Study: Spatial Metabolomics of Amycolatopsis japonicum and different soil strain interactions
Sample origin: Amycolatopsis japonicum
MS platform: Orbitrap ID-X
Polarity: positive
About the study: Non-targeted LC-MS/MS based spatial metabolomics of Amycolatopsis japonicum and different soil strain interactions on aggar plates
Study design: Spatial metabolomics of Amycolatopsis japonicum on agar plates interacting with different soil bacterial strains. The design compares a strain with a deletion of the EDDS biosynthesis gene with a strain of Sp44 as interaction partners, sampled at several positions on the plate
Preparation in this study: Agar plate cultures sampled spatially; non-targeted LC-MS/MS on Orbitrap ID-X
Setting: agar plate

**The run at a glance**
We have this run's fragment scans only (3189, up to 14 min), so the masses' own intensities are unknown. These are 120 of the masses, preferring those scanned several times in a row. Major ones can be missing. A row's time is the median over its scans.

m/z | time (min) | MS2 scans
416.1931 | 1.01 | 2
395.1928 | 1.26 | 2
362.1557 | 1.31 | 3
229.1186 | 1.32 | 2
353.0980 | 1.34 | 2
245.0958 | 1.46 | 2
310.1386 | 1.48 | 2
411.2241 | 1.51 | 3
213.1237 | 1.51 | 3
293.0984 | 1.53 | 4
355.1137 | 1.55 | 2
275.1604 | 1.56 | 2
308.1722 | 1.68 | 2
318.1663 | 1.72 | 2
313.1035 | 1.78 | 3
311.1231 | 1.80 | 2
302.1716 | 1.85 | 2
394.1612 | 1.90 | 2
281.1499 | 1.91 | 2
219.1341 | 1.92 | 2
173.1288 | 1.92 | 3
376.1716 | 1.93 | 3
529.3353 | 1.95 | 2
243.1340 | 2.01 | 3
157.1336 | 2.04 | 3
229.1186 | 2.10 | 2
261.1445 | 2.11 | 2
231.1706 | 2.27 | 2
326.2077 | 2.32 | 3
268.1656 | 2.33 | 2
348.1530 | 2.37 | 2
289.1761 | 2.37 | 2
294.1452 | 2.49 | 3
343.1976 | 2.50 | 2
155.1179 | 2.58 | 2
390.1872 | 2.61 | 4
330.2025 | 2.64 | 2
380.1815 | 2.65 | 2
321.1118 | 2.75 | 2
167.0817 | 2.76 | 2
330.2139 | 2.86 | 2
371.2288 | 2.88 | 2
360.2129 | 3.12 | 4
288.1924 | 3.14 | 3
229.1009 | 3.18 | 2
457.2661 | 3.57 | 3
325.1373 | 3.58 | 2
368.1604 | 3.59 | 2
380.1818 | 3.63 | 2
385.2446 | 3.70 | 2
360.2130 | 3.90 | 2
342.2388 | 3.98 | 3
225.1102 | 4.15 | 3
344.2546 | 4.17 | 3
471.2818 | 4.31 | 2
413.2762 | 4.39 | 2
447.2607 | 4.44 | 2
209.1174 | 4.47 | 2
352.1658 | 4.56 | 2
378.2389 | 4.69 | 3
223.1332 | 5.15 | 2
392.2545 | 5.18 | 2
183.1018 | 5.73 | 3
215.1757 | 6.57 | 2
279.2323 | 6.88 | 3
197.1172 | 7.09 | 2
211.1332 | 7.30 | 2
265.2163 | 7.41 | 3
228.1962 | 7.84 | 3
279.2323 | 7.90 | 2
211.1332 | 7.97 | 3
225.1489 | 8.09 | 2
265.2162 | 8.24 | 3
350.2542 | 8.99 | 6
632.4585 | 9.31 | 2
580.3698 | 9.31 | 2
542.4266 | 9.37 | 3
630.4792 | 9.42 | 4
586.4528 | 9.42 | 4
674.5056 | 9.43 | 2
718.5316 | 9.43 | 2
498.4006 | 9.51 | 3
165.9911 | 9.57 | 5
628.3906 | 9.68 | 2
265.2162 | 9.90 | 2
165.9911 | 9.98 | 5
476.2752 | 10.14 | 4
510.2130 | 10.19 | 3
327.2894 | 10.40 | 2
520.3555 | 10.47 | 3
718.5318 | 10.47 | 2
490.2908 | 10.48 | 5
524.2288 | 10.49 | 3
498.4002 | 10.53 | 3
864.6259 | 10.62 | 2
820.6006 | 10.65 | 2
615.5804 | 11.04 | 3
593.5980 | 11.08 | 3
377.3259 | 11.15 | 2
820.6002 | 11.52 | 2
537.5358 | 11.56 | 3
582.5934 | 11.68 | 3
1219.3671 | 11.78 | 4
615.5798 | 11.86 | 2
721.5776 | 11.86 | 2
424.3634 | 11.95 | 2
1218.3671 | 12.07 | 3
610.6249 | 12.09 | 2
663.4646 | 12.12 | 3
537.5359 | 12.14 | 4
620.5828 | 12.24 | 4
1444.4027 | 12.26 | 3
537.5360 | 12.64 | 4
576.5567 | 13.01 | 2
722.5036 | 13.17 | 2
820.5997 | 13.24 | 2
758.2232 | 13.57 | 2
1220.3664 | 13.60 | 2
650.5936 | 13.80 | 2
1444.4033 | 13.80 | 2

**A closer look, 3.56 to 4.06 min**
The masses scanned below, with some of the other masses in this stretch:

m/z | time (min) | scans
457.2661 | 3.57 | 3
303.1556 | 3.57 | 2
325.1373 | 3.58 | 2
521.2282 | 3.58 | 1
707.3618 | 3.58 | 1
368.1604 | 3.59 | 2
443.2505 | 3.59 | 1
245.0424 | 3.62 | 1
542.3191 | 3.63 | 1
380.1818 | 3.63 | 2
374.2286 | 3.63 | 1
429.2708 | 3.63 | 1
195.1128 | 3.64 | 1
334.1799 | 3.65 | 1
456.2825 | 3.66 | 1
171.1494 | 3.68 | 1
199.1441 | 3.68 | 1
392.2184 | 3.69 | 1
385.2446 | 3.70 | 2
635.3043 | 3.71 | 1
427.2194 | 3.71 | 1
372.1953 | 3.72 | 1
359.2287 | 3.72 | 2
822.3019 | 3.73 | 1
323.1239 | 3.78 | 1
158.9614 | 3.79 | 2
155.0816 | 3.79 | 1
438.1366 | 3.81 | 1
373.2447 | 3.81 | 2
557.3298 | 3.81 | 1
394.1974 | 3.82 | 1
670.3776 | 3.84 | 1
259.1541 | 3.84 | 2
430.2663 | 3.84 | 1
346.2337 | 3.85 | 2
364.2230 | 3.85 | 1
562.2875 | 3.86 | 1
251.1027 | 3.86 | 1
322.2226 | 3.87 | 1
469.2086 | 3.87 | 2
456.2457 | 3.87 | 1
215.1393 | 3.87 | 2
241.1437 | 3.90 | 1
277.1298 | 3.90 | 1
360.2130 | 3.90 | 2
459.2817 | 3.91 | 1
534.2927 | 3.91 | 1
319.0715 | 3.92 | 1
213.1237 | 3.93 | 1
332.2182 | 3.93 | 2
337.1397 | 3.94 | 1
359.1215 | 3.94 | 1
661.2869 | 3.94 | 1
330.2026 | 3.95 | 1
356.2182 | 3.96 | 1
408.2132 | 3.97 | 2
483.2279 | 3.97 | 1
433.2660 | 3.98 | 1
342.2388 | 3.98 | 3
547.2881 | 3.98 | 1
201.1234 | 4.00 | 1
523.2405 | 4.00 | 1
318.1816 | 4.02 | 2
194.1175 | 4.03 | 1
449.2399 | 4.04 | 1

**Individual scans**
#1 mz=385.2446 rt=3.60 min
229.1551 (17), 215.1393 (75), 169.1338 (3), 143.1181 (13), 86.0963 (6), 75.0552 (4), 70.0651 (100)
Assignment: Likely formula C18H32N4O5 ([M+H]+, ion C18H33N4O5+). Class: Polypeptides.
Assigned peaks: 229.1551: C11H21N2O3+; 215.1393: C10H19N2O3+; 143.1181: C7H15N2O+; 86.0963: C5H12N+; 70.0651: C4H8N+
Candidates for C18H32N4O5 [M+H]+, with the chance of each: 0.13 CCC(C)C(NC(=O)CN)C(=O)N1CCCC1C(=O)NC(C(=O)O)C(C)C (in silico); 0.05 CC(C)CC(NC(=O)CN)C(=O)N1CCCC1C(=O)NC(C(=O)O)C(C)C (in silico); 0.82 other

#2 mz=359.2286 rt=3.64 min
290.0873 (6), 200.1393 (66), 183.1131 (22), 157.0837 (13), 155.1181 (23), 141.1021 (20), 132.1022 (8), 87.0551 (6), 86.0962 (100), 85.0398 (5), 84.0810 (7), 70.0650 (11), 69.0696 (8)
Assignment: Tentatively Asn-Ile-Leu, CCC(C)C(NC(=O)C(N)CC(N)=O)C(=O)NC(CC(C)C)C(=O)O or a related isomer (C16H30N4O5, [M+H]+). Class: Polypeptides.
Assigned peaks: 200.1393: C9H18N3O2+; 183.1131: C9H15N2O2+; 155.1181: C8H15N2O+; 141.1021: C7H13N2O+; 132.1022: C6H14NO2+; 87.0551: C3H7N2O+; 86.0962: C5H12N+; 85.0398: C3H5N2O+; 84.0810: C5H10N+; 70.0650: C4H8N+; 69.0696: C5H9+

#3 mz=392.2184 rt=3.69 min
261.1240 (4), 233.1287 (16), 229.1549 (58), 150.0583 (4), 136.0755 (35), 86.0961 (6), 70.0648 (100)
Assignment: Tentatively Tyr-Pro-Ile, CCC(C)C(NC(=O)C1CCCN1C(=O)C(N)Cc1ccc(O)cc1)C(=O)O or a related isomer (C20H29N3O5, [M+H]+).
Assigned peaks: 261.1240: C14H17N2O3+; 233.1287: C13H17N2O2+; 229.1549: C11H21N2O3+; 136.0755: C8H10NO+; 86.0961: C5H12N+; 70.0648: C4H8N+
Candidates for C20H29N3O5 [M+H]+, with the chance of each: 0.19 Tyr-Pro-Ile, CCC(C)C(NC(=O)C1CCCN1C(=O)C(N)Cc1ccc(O)cc1)C(=O)O; 0.18 Tyr-Pro-Leu, CC(C)CC(NC(=O)C1CCCN1C(=O)C(N)Cc1ccc(O)cc1)C(=O)O; 0.63 other

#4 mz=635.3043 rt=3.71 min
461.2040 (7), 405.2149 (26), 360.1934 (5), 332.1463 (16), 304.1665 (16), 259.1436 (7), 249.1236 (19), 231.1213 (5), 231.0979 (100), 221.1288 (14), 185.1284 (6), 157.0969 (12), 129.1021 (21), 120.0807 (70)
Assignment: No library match. Formula: undetermined. Low-mass fragments fit 157.0969 C7H13N2O2+, 129.1021 C6H13N2O+, 120.0807 C8H10N+.

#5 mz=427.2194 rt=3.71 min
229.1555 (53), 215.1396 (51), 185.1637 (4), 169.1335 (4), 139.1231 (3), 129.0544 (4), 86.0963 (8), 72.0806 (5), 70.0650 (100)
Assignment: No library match. Formula: undetermined. Low-mass fragments fit 86.0963 C5H12N+, 70.0650 C4H8N+.

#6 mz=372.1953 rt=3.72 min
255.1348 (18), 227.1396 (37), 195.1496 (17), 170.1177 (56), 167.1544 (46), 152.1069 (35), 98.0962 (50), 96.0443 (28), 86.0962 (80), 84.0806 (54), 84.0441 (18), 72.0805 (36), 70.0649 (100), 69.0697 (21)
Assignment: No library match. Candidate ion formulas, none certain: C17H30N3O4S+, score 0.57. The first would be C17H29N3O4S as [M+H]+. Assuming C17H30N3O4S+: assigned product ions: 227.1396 C11H19N2O3+, 195.1496 C11H19N2O+, 170.1177 C9H16NO2+, 167.1544 C10H19N2+, 152.1069 C9H14NO+, 98.0962 C6H12N+, 96.0443 C5H6NO+, 86.0962 C5H12N+, 84.0806 C5H10N+, 84.0441 C4H6NO+, 72.0805 C4H10N+, 70.0649 C4H8N+, 69.0697 C5H9+.

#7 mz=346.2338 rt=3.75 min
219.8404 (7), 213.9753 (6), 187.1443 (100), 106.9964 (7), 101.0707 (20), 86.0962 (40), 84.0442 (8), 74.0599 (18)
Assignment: Tentatively Thr-Ile-Leu, CCC(C)C(NC(=O)C(N)C(C)O)C(=O)NC(CC(C)C)C(=O)O or a related isomer (C16H31N3O5, [M+H]+).
Assigned peaks: 187.1443: C9H19N2O2+; 106.9964: C2H3O5+; 101.0707: C4H9N2O+; 86.0962: C5H12N+; 84.0442: C4H6NO+; 74.0599: C3H8NO+
Candidates for C16H31N3O5 [M+H]+, with the chance of each: 0.08 Thr-Ile-Leu, CCC(C)C(NC(=O)C(N)C(C)O)C(=O)NC(CC(C)C)C(=O)O; 0.05 Thr-Ile-Ile, CCC(C)C(NC(=O)C(NC(=O)C(N)C(C)O)C(C)CC)C(=O)O; 0.05 Thr-Leu-Leu, CC(C)CC(NC(=O)C(CC(C)C)NC(=O)C(N)C(C)O)C(=O)O; 0.04 Thr-Leu-Ile, CCC(C)C(NC(=O)C(CC(C)C)NC(=O)C(N)C(C)O)C(=O)O; 0.78 other

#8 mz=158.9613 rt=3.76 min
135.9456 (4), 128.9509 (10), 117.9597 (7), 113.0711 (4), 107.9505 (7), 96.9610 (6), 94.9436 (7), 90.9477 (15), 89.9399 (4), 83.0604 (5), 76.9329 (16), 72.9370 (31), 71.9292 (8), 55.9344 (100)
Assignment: Reads as salt cluster ion.

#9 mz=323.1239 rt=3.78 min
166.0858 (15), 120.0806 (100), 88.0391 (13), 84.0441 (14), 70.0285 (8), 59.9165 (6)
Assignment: Likely formula C15H18N2O6 ([M+H]+, ion C15H19N2O6+).
Assigned peaks: 166.0858: C9H12NO2+; 120.0806: C8H10N+; 88.0391: C3H6NO2+; 84.0441: C4H6NO+; 70.0285: C3H4NO+
Candidates for C15H18N2O6 [M+H]+, with the chance of each: 0.21 CC(=O)NC(CC(=O)O)C(=O)NC(Cc1ccccc1)C(=O)O (in silico); 0.79 other

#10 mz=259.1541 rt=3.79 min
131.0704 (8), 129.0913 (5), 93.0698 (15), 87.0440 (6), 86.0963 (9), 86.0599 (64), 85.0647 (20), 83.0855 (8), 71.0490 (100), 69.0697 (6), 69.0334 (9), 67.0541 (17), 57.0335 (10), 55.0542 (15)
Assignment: Likely formula C13H22O5 ([M+H]+, ion C13H23O5+).
Assigned peaks: 131.0704: C6H11O3+; 129.0913: C7H13O2+; 93.0698: C7H9+; 87.0440: C4H7O2+; 85.0647: C5H9O+; 83.0855: C6H11+; 71.0490: C4H7O+; 69.0697: C5H9+; 69.0334: C4H5O+; 67.0541: C5H7+; 57.0335: C3H5O+; 55.0542: C4H7+

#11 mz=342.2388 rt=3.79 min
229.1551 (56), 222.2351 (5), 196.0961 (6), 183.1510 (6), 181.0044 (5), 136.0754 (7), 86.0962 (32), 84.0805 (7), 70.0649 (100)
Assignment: Tentatively diprotin A, CCC(C)C(N)C(=O)N1CCCC1C(=O)NC(C(=O)O)C(C)CC or a related isomer (C17H31N3O4, [M+H]+).
Assigned peaks: 229.1551: C11H21N2O3+; 196.0961: C10H14NO3+; 136.0754: C8H10NO+; 86.0962: C5H12N+; 84.0805: C5H10N+; 70.0649: C4H8N+

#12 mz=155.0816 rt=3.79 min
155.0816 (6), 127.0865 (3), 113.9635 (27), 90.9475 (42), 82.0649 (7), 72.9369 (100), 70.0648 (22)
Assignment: Ion formula probably C7H11N2O2+. Much of the strong signal is not assigned to this ion.

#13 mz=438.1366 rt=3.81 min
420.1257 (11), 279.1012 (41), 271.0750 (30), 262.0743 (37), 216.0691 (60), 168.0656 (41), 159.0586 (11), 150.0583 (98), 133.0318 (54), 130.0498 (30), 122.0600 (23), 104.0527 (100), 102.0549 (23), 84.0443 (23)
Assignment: Likely formula C16H27N3O7S2 ([M+H]+, ion C16H28N3O7S2+).
Assigned peaks: 420.1257: C16H26N3O6S2+ loss of H2O; 279.1012: C10H19N2O5S+; 271.0750: C11H15N2O4S+; 262.0743: C10H16NO5S+; 216.0691: C9H14NO3S+; 168.0656: C8H10NO3+; 159.0586: C6H11N2OS+; 150.0583: C5H12NO2S+; 133.0318: C5H9O2S+; 130.0498: C5H8NO3+; 122.0600: C7H8NO+; 104.0527: C4H10NS+; 102.0549: C4H8NO2+; 84.0443: C4H6NO+
Candidates for C16H27N3O7S2 [M+H]+, with the chance of each: 0.18 CSCCC(NC(=O)CCC(NC(=O)C(CCSC)NC=O)C(=O)O)C(=O)O (in silico); 0.82 other

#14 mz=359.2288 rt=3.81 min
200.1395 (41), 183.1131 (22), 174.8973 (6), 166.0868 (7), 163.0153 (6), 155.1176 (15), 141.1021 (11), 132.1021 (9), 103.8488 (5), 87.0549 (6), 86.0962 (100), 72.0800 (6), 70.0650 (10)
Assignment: Tentatively Asn-Ile-Leu, CCC(C)C(NC(=O)C(N)CC(N)=O)C(=O)NC(CC(C)C)C(=O)O or a related isomer (C16H30N4O5, [M+H]+).
Assigned peaks: 200.1395: C9H18N3O2+; 183.1131: C9H15N2O2+; 166.0868: C9H12NO2+; 155.1176: C8H15N2O+; 141.1021: C7H13N2O+; 132.1021: C6H14NO2+; 87.0549: C3H7N2O+; 86.0962: C5H12N+; 72.0800: C4H10N+; 70.0650: C4H8N+

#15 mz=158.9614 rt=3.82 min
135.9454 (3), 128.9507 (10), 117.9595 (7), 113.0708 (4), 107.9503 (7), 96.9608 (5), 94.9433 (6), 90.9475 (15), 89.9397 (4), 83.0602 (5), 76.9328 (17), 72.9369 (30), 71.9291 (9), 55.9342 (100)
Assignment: Reads as salt cluster ion.

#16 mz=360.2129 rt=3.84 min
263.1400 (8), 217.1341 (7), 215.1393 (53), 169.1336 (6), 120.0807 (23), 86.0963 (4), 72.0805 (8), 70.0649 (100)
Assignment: Likely formula C16H29N3O6 ([M+H]+, ion C16H30N3O6+). This scan alone may not settle the call.
Assigned peaks: 217.1341: C13H17N2O+; 215.1393: C10H19N2O3+; 169.1336: C9H17N2O+; 120.0807: C8H10N+; 72.0805: C4H10N+; 70.0649: C4H8N+
Candidates for C16H29N3O6 [M+H]+, with the chance of each: 0.10 Ile-Asp-Ile, CCC(C)C(N)C(=O)NC(CC(=O)O)C(=O)NC(C(=O)O)C(C)CC; 0.07 Leu-Asp-Ile, CCC(C)C(NC(=O)C(CC(=O)O)NC(=O)C(N)CC(C)C)C(=O)O; 0.05 Ile-Asp-Leu, CCC(C)C(N)C(=O)NC(CC(=O)O)C(=O)NC(CC(C)C)C(=O)O; 0.04 Leu-Asp-Leu, CC(C)CC(N)C(=O)NC(CC(=O)O)C(=O)NC(CC(C)C)C(=O)O; 0.74 other

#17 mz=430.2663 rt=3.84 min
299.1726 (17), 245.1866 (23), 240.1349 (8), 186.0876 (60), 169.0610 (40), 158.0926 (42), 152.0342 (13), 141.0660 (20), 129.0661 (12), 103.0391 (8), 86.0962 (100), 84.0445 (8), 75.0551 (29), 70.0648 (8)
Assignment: Likely formula C19H35N5O6 ([M+H]+, ion C19H36N5O6+).
Assigned peaks: 299.1726: C15H25NO5+•; 245.1866: C12H25N2O3+; 240.1349: C11H18N3O3+; 186.0876: C7H12N3O3+; 169.0610: C7H9N2O3+; 158.0926: C6H12N3O2+; 152.0342: C7H6NO3+; 141.0660: C6H9N2O2+; 129.0661: C5H9N2O2+; 103.0391: C4H7O3+; 86.0962: C5H12N+; 84.0445: C4H6NO+; 75.0551: C2H7N2O+; 70.0648: C4H8N+

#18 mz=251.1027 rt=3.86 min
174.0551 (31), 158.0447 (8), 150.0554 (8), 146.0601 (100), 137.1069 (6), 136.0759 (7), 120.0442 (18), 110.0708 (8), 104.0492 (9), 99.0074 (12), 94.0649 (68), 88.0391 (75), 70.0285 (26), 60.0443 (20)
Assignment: [M+H]+ of C12H14N2O4; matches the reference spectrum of c1ccc(C(=O)CC(NC(C)=O)C(=O)O)c(N)c1.
Assigned peaks: 174.0551: C10H8NO2+ loss of C2H7NO2; 158.0447: C6H8NO4+ loss of C6H7N; 150.0554: C8H8NO2+; 146.0601: C9H8NO+; 136.0759: C8H10NO+; 120.0442: C7H6NO+; 104.0492: C7H6N+; 99.0074: C4H3O3+; 94.0649: C6H8N+; 88.0391: C3H6NO2+; 70.0285: C3H4NO+; 60.0443: C2H6NO+

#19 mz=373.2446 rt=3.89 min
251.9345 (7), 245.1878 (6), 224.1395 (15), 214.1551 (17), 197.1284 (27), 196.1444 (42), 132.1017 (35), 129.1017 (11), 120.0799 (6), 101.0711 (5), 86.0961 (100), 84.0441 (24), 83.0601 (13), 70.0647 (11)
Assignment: Likely formula C17H32N4O5 ([M+H]+, ion C17H33N4O5+).
Assigned peaks: 224.1395: C11H18N3O2+; 214.1551: C10H20N3O2+; 197.1284: C10H17N2O2+; 196.1444: C10H18N3O+; 132.1017: C6H14NO2+; 129.1017: C6H13N2O+; 120.0799: C8H10N+; 101.0711: C4H9N2O+; 86.0961: C5H12N+; 84.0441: C4H6NO+; 83.0601: C4H7N2+; 70.0647: C4H8N+
Candidates for C17H32N4O5 [M+H]+, with the chance of each: 0.08 Gln-Ile-Leu, CCC(C)C(NC(=O)C(N)CCC(N)=O)C(=O)NC(CC(C)C)C(=O)O; 0.05 Gln-Leu-Ile, CCC(C)C(NC(=O)C(CC(C)C)NC(=O)C(N)CCC(N)=O)C(=O)O; 0.05 Gln-Leu-Leu, CC(C)CC(NC(=O)C(CC(C)C)NC(=O)C(N)CCC(N)=O)C(=O)O; 0.82 other

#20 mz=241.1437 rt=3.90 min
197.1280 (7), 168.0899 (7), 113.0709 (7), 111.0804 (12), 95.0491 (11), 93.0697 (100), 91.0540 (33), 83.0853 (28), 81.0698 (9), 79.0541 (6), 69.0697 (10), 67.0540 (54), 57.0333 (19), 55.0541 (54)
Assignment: Appears at about the same time as scan 10, and the two masses fit one molecule, C13H22O5, as [M+H]+ there and [M+H-H2O]+ here. The ion is then C13H21O4+.
Assigned peaks: 111.0804: C7H11O+; 95.0491: C6H7O+; 93.0697: C7H9+; 91.0540: C7H7+; 83.0853: C6H11+; 81.0698: C6H9+; 79.0541: C6H7+; 69.0697: C5H9+; 67.0540: C5H7+; 57.0333: C3H5O+; 55.0541: C4H7+

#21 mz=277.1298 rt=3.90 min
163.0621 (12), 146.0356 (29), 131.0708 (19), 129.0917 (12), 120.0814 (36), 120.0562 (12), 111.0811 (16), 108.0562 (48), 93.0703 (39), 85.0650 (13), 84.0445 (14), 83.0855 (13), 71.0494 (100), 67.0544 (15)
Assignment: Likely formula C13H16N4O3 ([M+H]+, ion C13H17N4O3+). This scan alone may not settle the call.
Assigned peaks: 163.0621: C7H7N4O+; 146.0356: C7H4N3O+; 131.0708: C6H11O3+; 129.0917: C7H13O2+; 120.0814: C8H10N+; 120.0562: C6H6N3+; 111.0811: C7H11O+; 108.0562: C5H6N3+; 93.0703: C7H9+; 85.0650: C5H9O+; 84.0445: C4H6NO+; 83.0855: C6H11+; 71.0494: C4H7O+; 67.0544: C5H7+

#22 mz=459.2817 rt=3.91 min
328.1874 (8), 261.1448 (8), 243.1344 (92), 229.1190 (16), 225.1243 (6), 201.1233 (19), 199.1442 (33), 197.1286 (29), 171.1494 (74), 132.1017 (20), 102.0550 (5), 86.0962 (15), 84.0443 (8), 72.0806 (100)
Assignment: Likely formula C21H38N4O7 ([M+H]+, ion C21H39N4O7+).
Assigned peaks: 261.1448: C11H21N2O5+; 243.1344: C11H19N2O4+; 229.1190: C10H17N2O4+; 201.1233: C9H17N2O3+; 199.1442: C10H19N2O2+; 197.1286: C10H17N2O2+; 171.1494: C9H19N2O+; 132.1017: C6H14NO2+; 102.0550: C4H8NO2+; 86.0962: C5H12N+; 84.0443: C4H6NO+; 72.0806: C4H10N+
Candidates for C21H38N4O7 [M+H]+, with the chance of each: 0.13 CC(C)CC(NC(=O)C(CCC(=O)O)NC(=O)C(NC(=O)C(N)C(C)C)C(C)C)C(=O)O (in silico); 0.03 CCC(C)C(NC(=O)C(CCC(=O)O)NC(=O)C(NC(=O)C(N)C(C)C)C(C)C)C(=O)O (in silico); 0.84 other

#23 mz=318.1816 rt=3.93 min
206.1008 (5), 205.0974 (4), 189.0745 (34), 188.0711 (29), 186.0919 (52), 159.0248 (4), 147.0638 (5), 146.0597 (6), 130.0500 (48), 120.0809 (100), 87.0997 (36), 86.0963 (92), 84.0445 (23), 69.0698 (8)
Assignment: Likely H-ile-trp-oh, CCC(C)C(N)C(=O)NC(Cc1c[nH]c2ccccc12)C(=O)O or a close isomer (C17H23N3O3, [M+H]+). Class: Carboxylic acids and derivatives.
Assigned peaks: 188.0711: C11H10NO2+; 186.0919: C12H12NO+; 146.0597: C9H8NO+; 130.0500: C5H8NO3+; 120.0809: C8H10N+; 86.0963: C5H12N+; 84.0445: C4H6NO+; 69.0698: C5H9+
Candidates for C17H23N3O3 [M+H]+, with the chance of each: 0.19 H-ile-trp-oh, CCC(C)C(N)C(=O)NC(Cc1c[nH]c2ccccc12)C(=O)O; 0.81 other

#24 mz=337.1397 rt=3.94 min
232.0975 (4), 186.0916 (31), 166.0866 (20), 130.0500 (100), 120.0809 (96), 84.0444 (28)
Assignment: Likely formula C16H20N2O6 ([M+H]+, ion C16H21N2O6+).
Assigned peaks: 186.0916: C12H12NO+; 166.0866: C9H12NO2+; 130.0500: C5H8NO3+; 120.0809: C8H10N+; 84.0444: C4H6NO+
Candidates for C16H20N2O6 [M+H]+, with the chance of each: 0.19 CC(=O)NC(CCC(=O)NC(Cc1ccccc1)C(=O)O)C(=O)O (in silico); 0.81 other

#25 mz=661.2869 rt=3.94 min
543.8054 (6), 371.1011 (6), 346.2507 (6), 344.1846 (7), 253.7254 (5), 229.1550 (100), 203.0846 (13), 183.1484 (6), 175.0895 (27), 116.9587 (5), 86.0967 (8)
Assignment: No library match. Formula: undetermined. Low-mass fragments fit 86.0967 C5H12N+.

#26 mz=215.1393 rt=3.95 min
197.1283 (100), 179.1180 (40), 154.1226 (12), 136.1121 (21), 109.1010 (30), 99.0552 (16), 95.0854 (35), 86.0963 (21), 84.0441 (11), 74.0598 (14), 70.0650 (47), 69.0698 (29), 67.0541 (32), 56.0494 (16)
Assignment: The ion is C10H19N2O3+.
Assigned peaks: 197.1283: C10H17N2O2+ loss of H2O; 179.1180: C10H15N2O+ loss of 2 H2O; 154.1226: C9H16NO+ loss of CH3NO2; 136.1121: C9H14N+ loss of CH5NO3; 109.1010: C8H13+; 99.0552: C4H7N2O+; 95.0854: C7H11+; 86.0963: C5H12N+; 84.0441: C4H6NO+; 74.0598: C3H8NO+; 70.0650: C4H8N+; 69.0698: C5H9+; 67.0541: C5H7+; 56.0494: C3H6N+

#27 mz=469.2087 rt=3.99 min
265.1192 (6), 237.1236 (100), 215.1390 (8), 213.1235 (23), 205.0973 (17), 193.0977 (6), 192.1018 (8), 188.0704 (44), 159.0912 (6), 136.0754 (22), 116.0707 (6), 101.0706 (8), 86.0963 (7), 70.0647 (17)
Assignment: Tentatively CC(O)C(N)C(=O)NC(Cc1ccc(O)cc1)C(=O)NC(Cc1c[nH]c2ccccc12)C(=O)O or a related isomer (C24H28N4O6, [M+H]+). Class: Polypeptides.
Assigned peaks: 237.1236: C12H17N2O3+; 215.1390: C10H19N2O3+; 213.1235: C10H17N2O3+; 205.0973: C11H13N2O2+; 193.0977: C10H13N2O2+; 192.1018: C11H14NO2+; 188.0704: C11H10NO2+; 159.0912: C10H11N2+; 136.0754: C8H10NO+; 116.0707: C5H10NO2+; 101.0706: C4H9N2O+; 86.0963: C5H12N+; 70.0647: C4H8N+

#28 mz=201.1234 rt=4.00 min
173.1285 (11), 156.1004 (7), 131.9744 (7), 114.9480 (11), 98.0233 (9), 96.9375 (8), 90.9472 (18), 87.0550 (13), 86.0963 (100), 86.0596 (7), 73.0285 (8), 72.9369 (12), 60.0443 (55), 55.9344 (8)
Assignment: The ion is C9H17N2O3+.
Assigned peaks: 173.1285: C8H17N2O2+ loss of CO; 98.0233: C4H4NO2+; 87.0550: C3H7N2O+; 86.0963: C5H12N+; 86.0596: C4H8NO+; 73.0285: C3H5O2+; 60.0443: C2H6NO+

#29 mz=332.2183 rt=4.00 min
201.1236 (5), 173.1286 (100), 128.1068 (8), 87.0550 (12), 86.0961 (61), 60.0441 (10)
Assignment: Likely formula C15H29N3O5 ([M+H]+, ion C15H30N3O5+).
Assigned peaks: 201.1236: C9H17N2O3+; 173.1286: C8H17N2O2+; 128.1068: C7H14NO+; 87.0550: C3H7N2O+; 86.0961: C5H12N+; 60.0441: C2H6NO+
Candidates for C15H29N3O5 [M+H]+, with the chance of each: 0.16 Ser-Ile-Ile, CCC(C)C(NC(=O)C(NC(=O)C(N)CO)C(C)CC)C(=O)O; 0.10 Ser-Ile-Leu, CCC(C)C(NC(=O)C(N)CO)C(=O)NC(CC(C)C)C(=O)O; 0.04 Ser-Leu-Leu, CC(C)CC(NC(=O)C(CC(C)C)NC(=O)C(N)CO)C(=O)O; 0.04 Ser-Leu-Ile, CCC(C)C(NC(=O)C(CC(C)C)NC(=O)C(N)CO)C(=O)O; 0.66 other

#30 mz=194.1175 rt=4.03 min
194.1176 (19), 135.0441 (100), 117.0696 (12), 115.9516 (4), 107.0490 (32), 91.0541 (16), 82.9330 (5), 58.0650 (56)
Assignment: Tentatively (4-carboxyphenyl)methyl-trimethylazanium, C[N+](C)(C)Cc1ccc(C(=O)O)cc1 (C11H16NO2, [M]+).
Assigned peaks: 194.1176: precursor; 135.0441: C8H7O2+ loss of C3H9N; 117.0696: C9H9+ loss of C2H7NO2; 107.0490: C7H7O+ loss of C4H9NO; 91.0541: C7H7+; 58.0650: C3H8N+
Candidates for C11H16NO2 [M]+, with the chance of each: 0.56 (4-carboxyphenyl)methyl-trimethylazanium, C[N+](C)(C)Cc1ccc(C(=O)O)cc1; 0.06 (3-carboxyphenyl)methyl-trimethylazanium, C[N+](C)(C)Cc1cccc(C(=O)O)c1; 0.38 other

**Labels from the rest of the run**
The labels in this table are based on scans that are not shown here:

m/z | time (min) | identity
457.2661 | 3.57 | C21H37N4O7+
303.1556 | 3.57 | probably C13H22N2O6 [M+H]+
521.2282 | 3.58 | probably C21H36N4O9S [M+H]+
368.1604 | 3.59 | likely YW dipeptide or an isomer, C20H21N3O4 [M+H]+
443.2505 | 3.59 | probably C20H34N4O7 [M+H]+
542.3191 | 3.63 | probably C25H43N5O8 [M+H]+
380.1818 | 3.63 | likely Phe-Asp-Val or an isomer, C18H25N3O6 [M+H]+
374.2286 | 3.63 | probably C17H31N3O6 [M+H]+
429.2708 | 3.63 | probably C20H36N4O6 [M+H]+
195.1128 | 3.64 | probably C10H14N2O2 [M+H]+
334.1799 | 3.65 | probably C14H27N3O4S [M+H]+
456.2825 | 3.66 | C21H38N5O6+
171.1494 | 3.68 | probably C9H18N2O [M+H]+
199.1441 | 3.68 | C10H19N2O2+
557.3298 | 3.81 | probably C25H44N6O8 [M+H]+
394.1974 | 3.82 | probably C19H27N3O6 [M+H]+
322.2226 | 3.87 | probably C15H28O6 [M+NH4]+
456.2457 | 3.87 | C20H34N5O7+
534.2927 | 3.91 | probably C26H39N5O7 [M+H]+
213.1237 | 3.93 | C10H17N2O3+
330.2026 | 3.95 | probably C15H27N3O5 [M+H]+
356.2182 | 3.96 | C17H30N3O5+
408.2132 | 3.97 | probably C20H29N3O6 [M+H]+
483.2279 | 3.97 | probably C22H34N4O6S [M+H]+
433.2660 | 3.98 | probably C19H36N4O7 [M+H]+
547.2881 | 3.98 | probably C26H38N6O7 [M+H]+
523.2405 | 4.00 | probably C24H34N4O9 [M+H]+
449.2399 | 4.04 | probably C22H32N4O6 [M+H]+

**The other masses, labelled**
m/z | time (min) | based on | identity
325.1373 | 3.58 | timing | probably [M+Na]+ of the molecule that gives 303.1556 (C13H22N2O6)
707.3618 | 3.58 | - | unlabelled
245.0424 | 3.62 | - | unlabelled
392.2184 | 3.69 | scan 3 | tentatively Tyr-Pro-Ile or an isomer, C20H29N3O5 [M+H]+
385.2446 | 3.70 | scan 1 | probably C18H32N4O5 [M+H]+
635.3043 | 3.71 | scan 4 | unlabelled
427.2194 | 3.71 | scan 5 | unlabelled
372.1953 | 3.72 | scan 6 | unlabelled
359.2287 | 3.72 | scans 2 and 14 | tentatively Asn-Ile-Leu or an isomer, C16H30N4O5 [M+H]+
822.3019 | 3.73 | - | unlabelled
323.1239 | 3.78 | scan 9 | probably C15H18N2O6 [M+H]+
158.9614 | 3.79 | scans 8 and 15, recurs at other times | probably a salt cluster ion (perhaps background, or a peak's tail)
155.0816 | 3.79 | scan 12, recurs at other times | tentatively C7H11N2O2+ (the spectrum may be mixed) (perhaps background, or a peak's tail)
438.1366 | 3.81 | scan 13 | probably C16H27N3O7S2 [M+H]+
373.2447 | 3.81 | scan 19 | probably C17H32N4O5 [M+H]+
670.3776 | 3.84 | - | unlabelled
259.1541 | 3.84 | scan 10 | probably C13H22O5 [M+H]+
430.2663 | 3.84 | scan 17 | probably C19H35N5O6 [M+H]+
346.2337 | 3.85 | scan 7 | tentatively Thr-Ile-Leu or an isomer, C16H31N3O5 [M+H]+
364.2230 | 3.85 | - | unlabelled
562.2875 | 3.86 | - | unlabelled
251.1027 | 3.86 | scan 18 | putatively CC(=O)NC(CC(=O)c1ccccc1N)C(=O)O, C12H14N2O4 [M+H]+
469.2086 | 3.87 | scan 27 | tentatively CC(O)C(N)C(=O)NC(Cc1ccc(O)cc1)C(=O)NC(Cc1c[nH]c2ccccc12)C(=O)O or an isomer, C24H28N4O6 [M+H]+
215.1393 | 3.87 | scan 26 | C10H19N2O3+
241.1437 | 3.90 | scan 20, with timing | probably [M+H-H2O]+ of the molecule that gives 259.1541 (C13H22O5)
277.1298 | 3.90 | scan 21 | probably C13H16N4O3 [M+H]+
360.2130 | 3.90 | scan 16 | probably C16H29N3O6 [M+H]+
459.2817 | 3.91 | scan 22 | probably C21H38N4O7 [M+H]+
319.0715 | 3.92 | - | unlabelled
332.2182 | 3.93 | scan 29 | probably C15H29N3O5 [M+H]+
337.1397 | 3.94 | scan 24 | probably C16H20N2O6 [M+H]+
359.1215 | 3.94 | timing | probably [M+Na]+ of the molecule that gives 337.1397 (C16H20N2O6)
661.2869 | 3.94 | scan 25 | unlabelled
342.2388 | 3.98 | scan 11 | tentatively diprotin A or an isomer, C17H31N3O4 [M+H]+
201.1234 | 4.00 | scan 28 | C9H17N2O3+
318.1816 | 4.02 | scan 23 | likely H-ile-trp-oh or an isomer, C17H23N3O3 [M+H]+
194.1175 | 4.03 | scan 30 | tentatively (4-carboxyphenyl)methyl-trimethylazanium, C11H16NO2 [M]+, usually a lab contaminant

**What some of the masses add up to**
- At 3.57 min, 2 masses probably come from one molecule, C13H22N2O6: 303.1556 [M+H]+ and 325.1373 [M+Na]+.
- At 3.84 min, 2 masses probably come from one molecule, C13H22O5: 259.1541 [M+H]+ and 241.1437 [M+H-H2O]+.
- At 3.94 min, 2 masses probably come from one molecule, C16H20N2O6: 337.1397 [M+H]+ and 359.1215 [M+Na]+.